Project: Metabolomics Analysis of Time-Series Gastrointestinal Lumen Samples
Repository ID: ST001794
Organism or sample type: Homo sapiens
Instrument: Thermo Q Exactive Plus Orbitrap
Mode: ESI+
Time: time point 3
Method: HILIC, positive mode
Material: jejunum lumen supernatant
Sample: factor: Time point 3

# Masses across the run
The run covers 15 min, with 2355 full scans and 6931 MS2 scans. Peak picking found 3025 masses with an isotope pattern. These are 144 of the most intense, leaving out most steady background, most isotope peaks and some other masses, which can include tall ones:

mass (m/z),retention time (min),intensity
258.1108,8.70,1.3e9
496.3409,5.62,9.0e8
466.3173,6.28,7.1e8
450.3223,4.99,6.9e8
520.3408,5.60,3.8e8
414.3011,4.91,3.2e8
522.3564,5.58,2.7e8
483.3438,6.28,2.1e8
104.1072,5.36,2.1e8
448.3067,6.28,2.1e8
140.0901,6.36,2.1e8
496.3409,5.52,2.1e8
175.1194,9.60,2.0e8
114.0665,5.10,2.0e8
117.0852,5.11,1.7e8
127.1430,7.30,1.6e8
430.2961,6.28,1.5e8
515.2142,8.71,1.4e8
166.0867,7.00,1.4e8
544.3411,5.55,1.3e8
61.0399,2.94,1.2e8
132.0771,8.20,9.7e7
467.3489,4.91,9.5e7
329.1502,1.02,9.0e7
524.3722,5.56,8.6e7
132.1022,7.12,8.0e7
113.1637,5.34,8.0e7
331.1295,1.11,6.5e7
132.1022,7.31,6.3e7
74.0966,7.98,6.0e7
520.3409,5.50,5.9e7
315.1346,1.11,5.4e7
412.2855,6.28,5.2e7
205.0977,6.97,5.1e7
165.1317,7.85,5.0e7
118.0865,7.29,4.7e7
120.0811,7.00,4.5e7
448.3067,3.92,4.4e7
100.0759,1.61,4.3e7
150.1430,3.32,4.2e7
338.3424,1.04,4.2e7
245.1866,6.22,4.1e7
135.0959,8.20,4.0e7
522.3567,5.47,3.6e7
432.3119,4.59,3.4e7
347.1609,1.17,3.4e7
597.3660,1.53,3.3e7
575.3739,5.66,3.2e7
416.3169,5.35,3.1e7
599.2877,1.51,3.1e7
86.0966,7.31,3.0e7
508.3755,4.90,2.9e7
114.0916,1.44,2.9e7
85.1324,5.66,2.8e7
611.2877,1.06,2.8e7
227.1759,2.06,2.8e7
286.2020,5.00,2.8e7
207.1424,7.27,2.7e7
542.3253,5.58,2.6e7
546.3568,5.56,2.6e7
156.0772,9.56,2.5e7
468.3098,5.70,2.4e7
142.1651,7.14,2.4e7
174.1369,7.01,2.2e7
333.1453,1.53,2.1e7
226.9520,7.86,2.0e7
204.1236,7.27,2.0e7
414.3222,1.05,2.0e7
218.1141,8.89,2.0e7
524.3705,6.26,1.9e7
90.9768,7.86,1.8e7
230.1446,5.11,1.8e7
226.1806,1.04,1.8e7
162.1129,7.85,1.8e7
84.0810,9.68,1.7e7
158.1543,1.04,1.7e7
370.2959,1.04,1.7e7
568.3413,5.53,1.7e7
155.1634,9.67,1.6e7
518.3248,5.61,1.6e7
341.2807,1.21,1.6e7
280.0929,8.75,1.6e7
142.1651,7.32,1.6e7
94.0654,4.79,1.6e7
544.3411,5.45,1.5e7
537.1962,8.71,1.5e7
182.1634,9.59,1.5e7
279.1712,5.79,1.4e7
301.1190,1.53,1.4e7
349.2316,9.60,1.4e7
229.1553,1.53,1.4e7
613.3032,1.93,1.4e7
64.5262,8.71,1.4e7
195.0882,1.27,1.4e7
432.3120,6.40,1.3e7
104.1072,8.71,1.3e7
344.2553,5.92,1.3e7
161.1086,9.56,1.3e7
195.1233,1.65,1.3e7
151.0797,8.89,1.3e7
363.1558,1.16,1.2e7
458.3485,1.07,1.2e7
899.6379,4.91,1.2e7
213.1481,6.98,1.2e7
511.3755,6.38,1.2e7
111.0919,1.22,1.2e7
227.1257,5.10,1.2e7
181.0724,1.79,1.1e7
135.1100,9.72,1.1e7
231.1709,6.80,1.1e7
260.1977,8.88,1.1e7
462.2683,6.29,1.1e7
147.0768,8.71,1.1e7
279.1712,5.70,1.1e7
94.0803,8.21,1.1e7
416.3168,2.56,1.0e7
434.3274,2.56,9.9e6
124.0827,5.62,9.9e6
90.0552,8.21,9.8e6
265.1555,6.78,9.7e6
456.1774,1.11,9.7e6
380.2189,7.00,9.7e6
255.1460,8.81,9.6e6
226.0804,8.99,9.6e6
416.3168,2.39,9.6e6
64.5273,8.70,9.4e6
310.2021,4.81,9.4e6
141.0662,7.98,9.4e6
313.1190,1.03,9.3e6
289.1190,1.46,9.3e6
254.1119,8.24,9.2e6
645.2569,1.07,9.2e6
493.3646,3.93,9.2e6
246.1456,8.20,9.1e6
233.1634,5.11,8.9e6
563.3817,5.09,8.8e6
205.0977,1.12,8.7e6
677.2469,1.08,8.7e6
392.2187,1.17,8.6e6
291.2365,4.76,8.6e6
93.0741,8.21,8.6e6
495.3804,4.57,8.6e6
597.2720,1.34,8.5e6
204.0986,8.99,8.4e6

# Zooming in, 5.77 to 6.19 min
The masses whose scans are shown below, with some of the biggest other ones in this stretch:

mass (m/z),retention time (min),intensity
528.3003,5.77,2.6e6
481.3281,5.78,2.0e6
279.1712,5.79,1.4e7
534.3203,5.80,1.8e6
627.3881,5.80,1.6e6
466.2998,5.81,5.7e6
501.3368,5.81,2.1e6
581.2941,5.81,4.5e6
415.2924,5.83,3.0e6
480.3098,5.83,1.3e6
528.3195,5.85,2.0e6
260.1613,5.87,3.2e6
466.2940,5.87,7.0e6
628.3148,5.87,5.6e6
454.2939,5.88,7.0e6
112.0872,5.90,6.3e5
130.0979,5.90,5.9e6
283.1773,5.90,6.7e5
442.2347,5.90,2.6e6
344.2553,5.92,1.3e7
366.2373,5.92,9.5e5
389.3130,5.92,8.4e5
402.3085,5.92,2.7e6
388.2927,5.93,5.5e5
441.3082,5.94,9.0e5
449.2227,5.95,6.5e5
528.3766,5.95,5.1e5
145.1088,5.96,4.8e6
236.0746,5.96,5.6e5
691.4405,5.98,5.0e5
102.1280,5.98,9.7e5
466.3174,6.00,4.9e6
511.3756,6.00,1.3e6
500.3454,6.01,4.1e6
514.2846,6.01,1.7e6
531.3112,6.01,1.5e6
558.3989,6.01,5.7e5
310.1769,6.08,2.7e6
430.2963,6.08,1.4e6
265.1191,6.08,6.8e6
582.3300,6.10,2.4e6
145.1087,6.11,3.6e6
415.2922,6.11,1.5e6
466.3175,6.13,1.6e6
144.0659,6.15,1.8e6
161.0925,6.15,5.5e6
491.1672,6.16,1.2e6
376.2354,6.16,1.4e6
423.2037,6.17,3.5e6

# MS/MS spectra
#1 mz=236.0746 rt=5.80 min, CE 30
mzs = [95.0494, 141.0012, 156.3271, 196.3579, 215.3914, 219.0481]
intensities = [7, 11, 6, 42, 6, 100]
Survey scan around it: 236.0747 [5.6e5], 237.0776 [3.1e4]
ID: Best structure, with high confidence: Diphenylsulfone, O=S(=O)(c1ccccc1)c1ccccc1 (C12H10O2S, [M+NH4]+). Estimated probability 0.95. Class: Benzene and substituted derivatives.
Annotated peaks: m/z 219.0481 C12H11O2S+ (loss of NH3); m/z 141.0012 C6H5O2S+ from *S(=O)(=O)c1ccccc1; m/z 95.0494 C6H7O+
Candidates for C12H10O2S [M+NH4]+, with the chance of each: Diphenylsulfone, O=S(=O)(c1ccccc1)c1ccccc1: 95%; not listed: 5%

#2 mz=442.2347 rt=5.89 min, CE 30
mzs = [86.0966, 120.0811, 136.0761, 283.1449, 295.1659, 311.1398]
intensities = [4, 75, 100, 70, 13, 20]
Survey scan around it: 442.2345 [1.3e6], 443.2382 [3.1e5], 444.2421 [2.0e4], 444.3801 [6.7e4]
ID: Likely formula C24H31N3O5 ([M+H]+, ion C24H32N3O5+). Estimated probability 0.99. Class: Carboxylic acids and derivatives.
Annotated peaks: m/z 311.1398 C18H19N2O3+; m/z 295.1659 C15H23N2O4+; m/z 283.1449 C17H19N2O2+; m/z 136.0761 C8H10NO+; m/z 120.0811 C8H10N+; m/z 86.0966 C5H12N+
Candidates for C24H31N3O5 [M+H]+, with the chance of each: Tyr-Phe-Leu, CC(C)CC(NC(=O)C(Cc1ccccc1)NC(=O)C(N)Cc1ccc(O)cc1)C(=O)O: 9%; Phe-Tyr-Leu, CC(C)CC(NC(=O)C(Cc1ccc(O)cc1)NC(=O)C(N)Cc1ccccc1)C(=O)O: 8%; Phe-Tyr-Ile, CCC(C)C(NC(=O)C(Cc1ccc(O)cc1)NC(=O)C(N)Cc1ccccc1)C(=O)O: 6%; Tyr-Phe-Ile, CCC(C)C(NC(=O)C(Cc1ccccc1)NC(=O)C(N)Cc1ccc(O)cc1)C(=O)O: 4%; not listed: 73%

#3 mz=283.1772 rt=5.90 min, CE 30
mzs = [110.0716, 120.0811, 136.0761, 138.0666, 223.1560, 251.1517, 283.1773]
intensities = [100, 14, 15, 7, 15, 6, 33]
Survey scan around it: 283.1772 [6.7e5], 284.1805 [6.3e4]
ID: Likely formula C13H22N4O3 ([M+H]+, ion C13H23N4O3+). Estimated probability 0.96. Class: Carboxylic acids and derivatives.
Annotated peaks: m/z 283.1773 C13H23N4O3+ precursor; m/z 251.1517 C12H19N4O2+ (loss of CH4O); m/z 223.1560 C11H19N4O+ (loss of C2H4O2); m/z 138.0666 C6H8N3O+; m/z 136.0761 C8H10NO+; m/z 120.0811 C8H10N+; m/z 110.0716 C5H8N3+
Candidates for C13H22N4O3 [M+H]+, with the chance of each: COC(=O)C(Cc1cnc[nH]1)NC(=O)C(N)CC(C)C (in silico): 5%; COC(=O)C(CC(C)C)NC(=O)C(N)Cc1cnc[nH]1: 4%; CCC(C)C(NC(=O)C(N)Cc1cnc[nH]1)C(=O)OC (in silico): 3%; not listed: 88%

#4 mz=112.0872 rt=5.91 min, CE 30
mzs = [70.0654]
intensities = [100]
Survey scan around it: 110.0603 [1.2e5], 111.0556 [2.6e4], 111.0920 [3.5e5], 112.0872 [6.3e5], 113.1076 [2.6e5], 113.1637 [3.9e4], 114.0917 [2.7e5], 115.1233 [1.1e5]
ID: Ion formula C5H10N3+; adduct and structure open. Possibly formed in the source. Estimated probability 0.99.
Annotated peaks: m/z 70.0654 C4H8N+ (loss of CH2N2)

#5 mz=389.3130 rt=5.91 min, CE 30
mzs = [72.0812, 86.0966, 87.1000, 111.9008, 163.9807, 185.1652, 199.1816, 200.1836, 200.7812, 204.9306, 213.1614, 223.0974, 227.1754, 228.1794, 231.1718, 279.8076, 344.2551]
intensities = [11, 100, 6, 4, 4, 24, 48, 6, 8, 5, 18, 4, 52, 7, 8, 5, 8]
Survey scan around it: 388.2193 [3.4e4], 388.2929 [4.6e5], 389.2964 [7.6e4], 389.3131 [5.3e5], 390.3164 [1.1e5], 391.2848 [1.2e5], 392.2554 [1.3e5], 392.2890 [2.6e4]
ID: Likely formula C19H37N3O4 ([M+NH4]+, ion C19H41N4O4+). Estimated probability 0.84.
Annotated peaks: m/z 344.2551 C17H34N3O4+ (loss of C2H7N); m/z 231.1718 C11H23N2O3+; m/z 227.1754 C12H23N2O2+; m/z 199.1816 C11H23N2O+; m/z 185.1652 C10H21N2O+; m/z 86.0966 C5H12N+; m/z 72.0812 C4H10N+

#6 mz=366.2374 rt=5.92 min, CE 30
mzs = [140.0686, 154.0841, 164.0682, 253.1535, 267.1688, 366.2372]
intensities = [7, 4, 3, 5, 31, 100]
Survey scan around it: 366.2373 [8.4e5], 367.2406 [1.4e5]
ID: Likely formula C17H33N3O4 ([M+Na]+, ion C17H33N3NaO4+). Estimated probability 0.99.
Annotated peaks: m/z 366.2372 C17H33N3NaO4+ precursor; m/z 267.1688 C12H24N2NaO3+ (loss of C5H9NO); m/z 253.1535 C11H22N2NaO3+; m/z 164.0682 C7H11NNaO2+; m/z 154.0841 C6H13NNaO2+; m/z 140.0686 C5H11NNaO2+

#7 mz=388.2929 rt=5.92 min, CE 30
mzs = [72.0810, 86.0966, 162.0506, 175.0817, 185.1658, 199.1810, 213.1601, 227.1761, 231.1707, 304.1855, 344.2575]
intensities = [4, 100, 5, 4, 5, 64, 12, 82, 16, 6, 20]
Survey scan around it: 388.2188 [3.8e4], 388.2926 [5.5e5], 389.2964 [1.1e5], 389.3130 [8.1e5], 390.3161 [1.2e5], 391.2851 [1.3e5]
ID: By mass alone: 86.0966 C5H12N+. Often a marker: 86.0966 (leucine or isoleucine immonium); isomers are possible. No formula scored well. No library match.

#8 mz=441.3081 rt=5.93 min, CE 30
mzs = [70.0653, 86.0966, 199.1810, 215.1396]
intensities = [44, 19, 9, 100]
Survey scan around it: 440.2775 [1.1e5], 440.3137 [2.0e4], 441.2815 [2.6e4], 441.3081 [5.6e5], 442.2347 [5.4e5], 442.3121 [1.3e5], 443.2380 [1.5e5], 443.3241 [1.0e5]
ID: Likely formula C22H40N4O5 ([M+H]+, ion C22H41N4O5+). Estimated probability 0.99. Class: Polypeptides.
Annotated peaks: m/z 215.1396 C10H19N2O3+; m/z 199.1810 C11H23N2O+; m/z 86.0966 C5H12N+; m/z 70.0653 C4H8N+
Candidates for C22H40N4O5 [M+H]+, with the chance of each: CCC(C)C(NC(=O)C(N)CC(C)C)C(=O)N1CCCC1C(=O)NC(C(=O)O)C(C)C (in silico): 4%; CC(C)CC(N)C(=O)NC(CC(C)C)C(=O)N1CCCC1C(=O)NC(C(=O)O)C(C)C (in silico): 3%; CCC(C)C(N)C(=O)NC(C(=O)N1CCCC1C(=O)NC(C(=O)O)C(C)C)C(C)CC (in silico): 3%; not listed: 90%

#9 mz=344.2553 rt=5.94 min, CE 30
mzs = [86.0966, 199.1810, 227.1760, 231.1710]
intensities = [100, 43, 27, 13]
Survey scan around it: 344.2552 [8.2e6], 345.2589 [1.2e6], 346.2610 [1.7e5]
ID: Elutes with scan 6, and together they fit one molecule, C17H33N3O4, as [M+Na]+ there and [M+H]+ here. The ion is then C17H34N3O4+.
Annotated peaks: m/z 231.1710 C11H23N2O3+; m/z 227.1760 C12H23N2O2+; m/z 199.1810 C11H23N2O+; m/z 86.0966 C5H12N+

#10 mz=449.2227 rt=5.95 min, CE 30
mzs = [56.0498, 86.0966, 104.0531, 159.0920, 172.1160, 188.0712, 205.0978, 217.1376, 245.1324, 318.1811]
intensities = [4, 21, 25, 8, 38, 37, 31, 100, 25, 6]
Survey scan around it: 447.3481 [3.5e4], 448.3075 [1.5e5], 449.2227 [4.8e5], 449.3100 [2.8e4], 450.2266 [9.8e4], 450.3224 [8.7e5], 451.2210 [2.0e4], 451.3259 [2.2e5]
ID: Likely formula C22H32N4O4S ([M+H]+, ion C22H33N4O4S+). Estimated probability 0.71.
Annotated peaks: m/z 318.1811 C17H24N3O3+; m/z 217.1376 C10H21N2OS+; m/z 205.0978 C11H13N2O2+; m/z 188.0712 C11H10NO2+; m/z 172.1160 C9H18NS+; m/z 159.0920 C10H11N2+; m/z 104.0531 C4H10NS+; m/z 86.0966 C5H12N+; m/z 56.0498 C3H6N+
Candidates for C22H32N4O4S [M+H]+, with the chance of each: CSCCC(N)C(=O)NC(CC(C)C)C(=O)NC(Cc1c[nH]c2ccccc12)C(=O)O: 14%; CCC(C)C(N)C(=O)NC(CCSC)C(=O)NC(Cc1c[nH]c2ccccc12)C(=O)O: 9%; CCC(C)C(NC(=O)C(N)CCSC)C(=O)NC(Cc1c[nH]c2ccccc12)C(=O)O: 7%; CSCCC(NC(=O)C(N)CC(C)C)C(=O)NC(Cc1c[nH]c2ccccc12)C(=O)O: 6%; not listed: 64%

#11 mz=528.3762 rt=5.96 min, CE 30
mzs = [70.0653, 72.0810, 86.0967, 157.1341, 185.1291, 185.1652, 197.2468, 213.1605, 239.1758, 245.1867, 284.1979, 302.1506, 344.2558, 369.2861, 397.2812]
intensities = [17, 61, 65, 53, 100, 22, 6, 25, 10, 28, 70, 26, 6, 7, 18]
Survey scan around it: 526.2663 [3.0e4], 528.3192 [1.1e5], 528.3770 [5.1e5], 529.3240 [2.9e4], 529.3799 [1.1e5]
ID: Likely formula C26H49N5O6 ([M+H]+, ion C26H50N5O6+). Estimated probability 0.99. Class: Carboxylic acids and derivatives.
Annotated peaks: m/z 397.2812 C20H37N4O4+; m/z 369.2861 C19H37N4O3+; m/z 344.2558 C17H34N3O4+; m/z 284.1979 C14H26N3O3+; m/z 245.1867 C12H25N2O3+; m/z 239.1758 C13H23N2O2+; m/z 213.1605 C11H21N2O2+; m/z 185.1652 C10H21N2O+; m/z 185.1291 C9H17N2O2+; m/z 157.1341 C8H17N2O+; m/z 86.0967 C5H12N+; m/z 72.0810 C4H10N+; m/z 70.0653 C4H8N+

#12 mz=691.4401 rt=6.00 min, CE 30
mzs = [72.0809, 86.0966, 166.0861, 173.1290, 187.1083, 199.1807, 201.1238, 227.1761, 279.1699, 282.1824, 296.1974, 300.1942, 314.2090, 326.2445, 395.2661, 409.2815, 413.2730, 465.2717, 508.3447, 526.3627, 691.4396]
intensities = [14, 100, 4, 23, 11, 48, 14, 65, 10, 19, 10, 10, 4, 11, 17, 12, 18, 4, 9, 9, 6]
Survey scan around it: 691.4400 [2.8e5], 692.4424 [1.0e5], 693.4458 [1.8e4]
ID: By mass alone: 173.1290 C8H17N2O2+, 86.0966 C5H12N+, 72.0809 C4H10N+. Often a marker: 86.0966 (leucine or isoleucine immonium); isomers are possible. Formula candidates: C35H59N6O8+, score 0.11. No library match.

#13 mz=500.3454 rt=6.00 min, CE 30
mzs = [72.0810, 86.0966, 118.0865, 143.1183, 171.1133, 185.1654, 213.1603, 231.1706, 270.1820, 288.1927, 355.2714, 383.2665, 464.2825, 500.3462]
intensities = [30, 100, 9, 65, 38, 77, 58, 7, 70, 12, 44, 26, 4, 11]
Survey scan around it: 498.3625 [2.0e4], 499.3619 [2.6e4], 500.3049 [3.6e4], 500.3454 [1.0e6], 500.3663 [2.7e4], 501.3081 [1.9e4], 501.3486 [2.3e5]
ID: Likely formula C24H45N5O6 ([M+H]+, ion C24H46N5O6+). Estimated probability 1.00. Class: Polypeptides.
Annotated peaks: m/z 500.3462 C24H46N5O6+ precursor; m/z 383.2665 C19H35N4O4+; m/z 355.2714 C18H35N4O3+; m/z 288.1927 C13H26N3O4+; m/z 270.1820 C13H24N3O3+; m/z 231.1706 C11H23N2O3+; m/z 213.1603 C11H21N2O2+; m/z 185.1654 C10H21N2O+; m/z 171.1133 C8H15N2O2+; m/z 143.1183 C7H15N2O+; m/z 118.0865 C5H12NO2+; m/z 86.0966 C5H12N+; m/z 72.0810 C4H10N+

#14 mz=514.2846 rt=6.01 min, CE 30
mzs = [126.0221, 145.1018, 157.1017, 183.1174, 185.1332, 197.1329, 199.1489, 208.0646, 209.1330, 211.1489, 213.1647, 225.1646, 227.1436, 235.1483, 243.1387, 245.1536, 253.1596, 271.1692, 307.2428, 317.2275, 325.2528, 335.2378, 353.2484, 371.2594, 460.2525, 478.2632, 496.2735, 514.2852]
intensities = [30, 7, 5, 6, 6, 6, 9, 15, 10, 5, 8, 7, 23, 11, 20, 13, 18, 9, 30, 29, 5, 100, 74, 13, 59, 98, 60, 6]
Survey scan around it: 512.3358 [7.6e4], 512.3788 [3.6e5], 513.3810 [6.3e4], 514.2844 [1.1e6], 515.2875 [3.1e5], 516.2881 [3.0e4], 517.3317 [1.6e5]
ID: Ion formula C26H44NO7S+; adduct and structure open. Estimated probability 1.00. Class: Steroids and steroid derivatives.
Annotated peaks: m/z 514.2852 C26H44NO7S+ precursor; m/z 496.2735 C26H42NO6S+ (loss of H2O); m/z 478.2632 C26H40NO5S+ (loss of 2 H2O); m/z 460.2525 C26H38NO4S+ (loss of 3 H2O); m/z 371.2594 C24H35O3+; m/z 353.2484 C24H33O2+; m/z 335.2378 C24H31O+; m/z 325.2528 C23H33O+; m/z 317.2275 C24H29+; m/z 307.2428 C23H31+; m/z 271.1692 C18H23O2+; m/z 253.1596 C18H21O+; m/z 245.1536 C16H21O2+; m/z 243.1387 C16H19O2+; m/z 235.1483 C18H19+; m/z 227.1436 C16H19O+; m/z 225.1646 C17H21+; m/z 213.1647 C16H21+; m/z 211.1489 C16H19+; m/z 209.1330 C16H17+; m/z 208.0646 C7H14NO4S+; m/z 199.1489 C15H19+; m/z 197.1329 C15H17+; m/z 185.1332 C14H17+; m/z 183.1174 C14H15+; m/z 157.1017 C12H13+; m/z 145.1018 C11H13+; m/z 126.0221 C2H8NO3S+

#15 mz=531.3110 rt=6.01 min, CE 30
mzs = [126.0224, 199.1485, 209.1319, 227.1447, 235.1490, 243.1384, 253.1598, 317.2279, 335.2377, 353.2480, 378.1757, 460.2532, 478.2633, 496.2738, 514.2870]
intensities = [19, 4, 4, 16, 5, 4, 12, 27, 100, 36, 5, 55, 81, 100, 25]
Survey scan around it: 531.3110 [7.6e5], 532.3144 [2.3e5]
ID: Likely formula C26H43NO7S ([M+NH4]+, ion C26H47N2O7S+). Estimated probability 0.97. Class: Steroids and steroid derivatives.
Annotated peaks: m/z 496.2738 C26H42NO6S+ (loss of H2O + NH3); m/z 478.2633 C26H40NO5S+ (loss of 2 H2O + NH3); m/z 460.2532 C26H38NO4S+; m/z 317.2279 C24H29+; m/z 253.1598 C18H21O+; m/z 243.1384 C16H19O2+; m/z 209.1319 C8H21N2O2S+; m/z 199.1485 C15H19+; m/z 126.0224 C2H8NO3S+
Candidates for C26H43NO7S [M+NH4]+, with the chance of each: 7-oxo-taurodeoxycholate, CC(CCC(=O)NCCS(=O)(=O)O)C1CCC2C3C(=O)CC4CC(O)CCC4(C)C3CC(O)C12C: 44%; not listed: 56%

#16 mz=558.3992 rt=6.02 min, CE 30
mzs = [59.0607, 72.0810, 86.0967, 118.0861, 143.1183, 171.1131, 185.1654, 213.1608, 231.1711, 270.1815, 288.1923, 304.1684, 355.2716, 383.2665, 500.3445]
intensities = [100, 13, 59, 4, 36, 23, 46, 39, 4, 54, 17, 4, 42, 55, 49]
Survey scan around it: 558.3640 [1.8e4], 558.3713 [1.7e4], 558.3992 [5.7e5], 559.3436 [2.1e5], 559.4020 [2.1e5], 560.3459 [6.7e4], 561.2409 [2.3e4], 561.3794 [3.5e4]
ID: By mass alone: 171.1131 C8H15N2O2+, 143.1183 C7H15N2O+, 86.0967 C5H12N+, 72.0810 C4H10N+, 59.0607 C2H7N2+. Often a marker: 86.0967 (leucine or isoleucine immonium); isomers are possible. No formula scored well. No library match.

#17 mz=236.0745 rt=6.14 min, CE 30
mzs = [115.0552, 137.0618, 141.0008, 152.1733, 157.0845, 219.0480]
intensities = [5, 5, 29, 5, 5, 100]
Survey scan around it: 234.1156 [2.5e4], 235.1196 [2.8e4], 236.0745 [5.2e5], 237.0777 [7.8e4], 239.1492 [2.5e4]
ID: Ion formula C12H14NO2S+; adduct and structure open. Estimated probability 1.00.
Annotated peaks: m/z 219.0480 C12H11O2S+ (loss of NH3); m/z 141.0008 C6H5O2S+ (loss of C6H9N); m/z 115.0552 C9H7+

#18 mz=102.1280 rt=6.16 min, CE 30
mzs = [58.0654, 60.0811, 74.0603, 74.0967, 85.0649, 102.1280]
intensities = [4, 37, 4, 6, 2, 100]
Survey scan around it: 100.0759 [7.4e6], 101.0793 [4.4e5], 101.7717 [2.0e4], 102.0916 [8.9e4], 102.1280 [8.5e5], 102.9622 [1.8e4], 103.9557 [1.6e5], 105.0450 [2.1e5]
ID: Ion formula C6H16N+; adduct and structure open. Estimated probability 1.00. Class: Organonitrogen compounds.
Annotated peaks: m/z 102.1280 C6H16N+ precursor; m/z 74.0967 C4H12N+ (loss of C2H4); m/z 60.0811 C3H10N+ (loss of C3H6); m/z 58.0654 C3H8N+ (loss of C3H8)

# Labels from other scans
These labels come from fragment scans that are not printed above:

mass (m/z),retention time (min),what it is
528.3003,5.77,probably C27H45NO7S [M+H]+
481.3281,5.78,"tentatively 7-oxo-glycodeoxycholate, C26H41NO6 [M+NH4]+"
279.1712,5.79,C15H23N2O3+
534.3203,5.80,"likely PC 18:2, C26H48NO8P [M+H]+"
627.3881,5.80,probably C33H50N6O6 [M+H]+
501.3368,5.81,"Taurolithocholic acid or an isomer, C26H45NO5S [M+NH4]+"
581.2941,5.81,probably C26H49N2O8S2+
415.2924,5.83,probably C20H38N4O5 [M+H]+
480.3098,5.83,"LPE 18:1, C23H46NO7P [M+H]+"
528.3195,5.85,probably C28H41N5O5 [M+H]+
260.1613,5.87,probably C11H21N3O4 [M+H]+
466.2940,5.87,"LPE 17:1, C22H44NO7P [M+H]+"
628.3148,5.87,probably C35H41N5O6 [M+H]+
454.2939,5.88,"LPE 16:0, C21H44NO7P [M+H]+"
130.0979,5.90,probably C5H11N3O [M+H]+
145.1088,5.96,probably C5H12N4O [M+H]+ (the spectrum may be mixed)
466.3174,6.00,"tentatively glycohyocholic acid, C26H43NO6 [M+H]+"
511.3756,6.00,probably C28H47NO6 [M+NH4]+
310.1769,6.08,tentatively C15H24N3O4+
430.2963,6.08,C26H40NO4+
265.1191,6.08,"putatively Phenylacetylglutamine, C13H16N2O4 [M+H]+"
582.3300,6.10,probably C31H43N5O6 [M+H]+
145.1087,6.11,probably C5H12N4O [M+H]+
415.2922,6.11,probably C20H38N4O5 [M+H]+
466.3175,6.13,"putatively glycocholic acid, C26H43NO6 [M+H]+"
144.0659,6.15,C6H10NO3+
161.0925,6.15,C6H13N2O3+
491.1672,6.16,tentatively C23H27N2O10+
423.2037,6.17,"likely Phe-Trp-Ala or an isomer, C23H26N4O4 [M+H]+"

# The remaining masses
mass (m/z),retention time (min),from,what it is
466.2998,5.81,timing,probably [M+H-H2O]+ of the molecule that gives 501.3368 (Taurolithocholic acid or an isomer)
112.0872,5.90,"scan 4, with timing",probably [M+H-H2O]+ of the molecule that gives 130.0979 (C5H11N3O)
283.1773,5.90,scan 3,probably C13H22N4O3 [M+H]+
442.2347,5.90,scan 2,probably C24H31N3O5 [M+H]+
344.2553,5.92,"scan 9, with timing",probably [M+H]+ of the molecule that gives 366.2373 (C17H33N3O4)
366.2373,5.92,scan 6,probably C17H33N3O4 [M+Na]+
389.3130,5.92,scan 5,probably C19H37N3O4 [M+NH4]+
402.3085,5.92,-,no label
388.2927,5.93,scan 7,no label
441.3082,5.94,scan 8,probably C22H40N4O5 [M+H]+
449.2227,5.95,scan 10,probably C22H32N4O4S [M+H]+
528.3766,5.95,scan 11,probably C26H49N5O6 [M+H]+
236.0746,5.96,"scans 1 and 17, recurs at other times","Diphenylsulfone, C12H10O2S [M+NH4]+, usually a lab contaminant (perhaps background, or a peak's tail)"
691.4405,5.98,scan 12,no label
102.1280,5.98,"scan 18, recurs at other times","C6H16N+ (perhaps background, or a peak's tail)"
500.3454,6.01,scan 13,probably C24H45N5O6 [M+H]+
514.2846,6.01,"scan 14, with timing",probably [M+H]+ of the molecule that gives 531.3112 (C26H43NO7S)
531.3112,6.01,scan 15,probably C26H43NO7S [M+NH4]+
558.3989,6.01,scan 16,no label
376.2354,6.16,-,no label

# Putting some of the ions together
- At 5.81 min, 2 masses probably come from one molecule, Taurolithocholic acid or an isomer (C26H45NO5S): 501.3368 [M+NH4]+ and 466.2998 [M+H-H2O]+.
- At 5.90 min, 2 masses probably come from one molecule, C5H11N3O: 130.0979 [M+H]+ and 112.0872 [M+H-H2O]+.
- At 5.92 min, 2 masses probably come from one molecule, C17H33N3O4: 366.2373 [M+Na]+ and 344.2553 [M+H]+.
- At 6.01 min, 2 masses probably come from one molecule, C26H43NO7S: 531.3112 [M+NH4]+ and 514.2846 [M+H]+.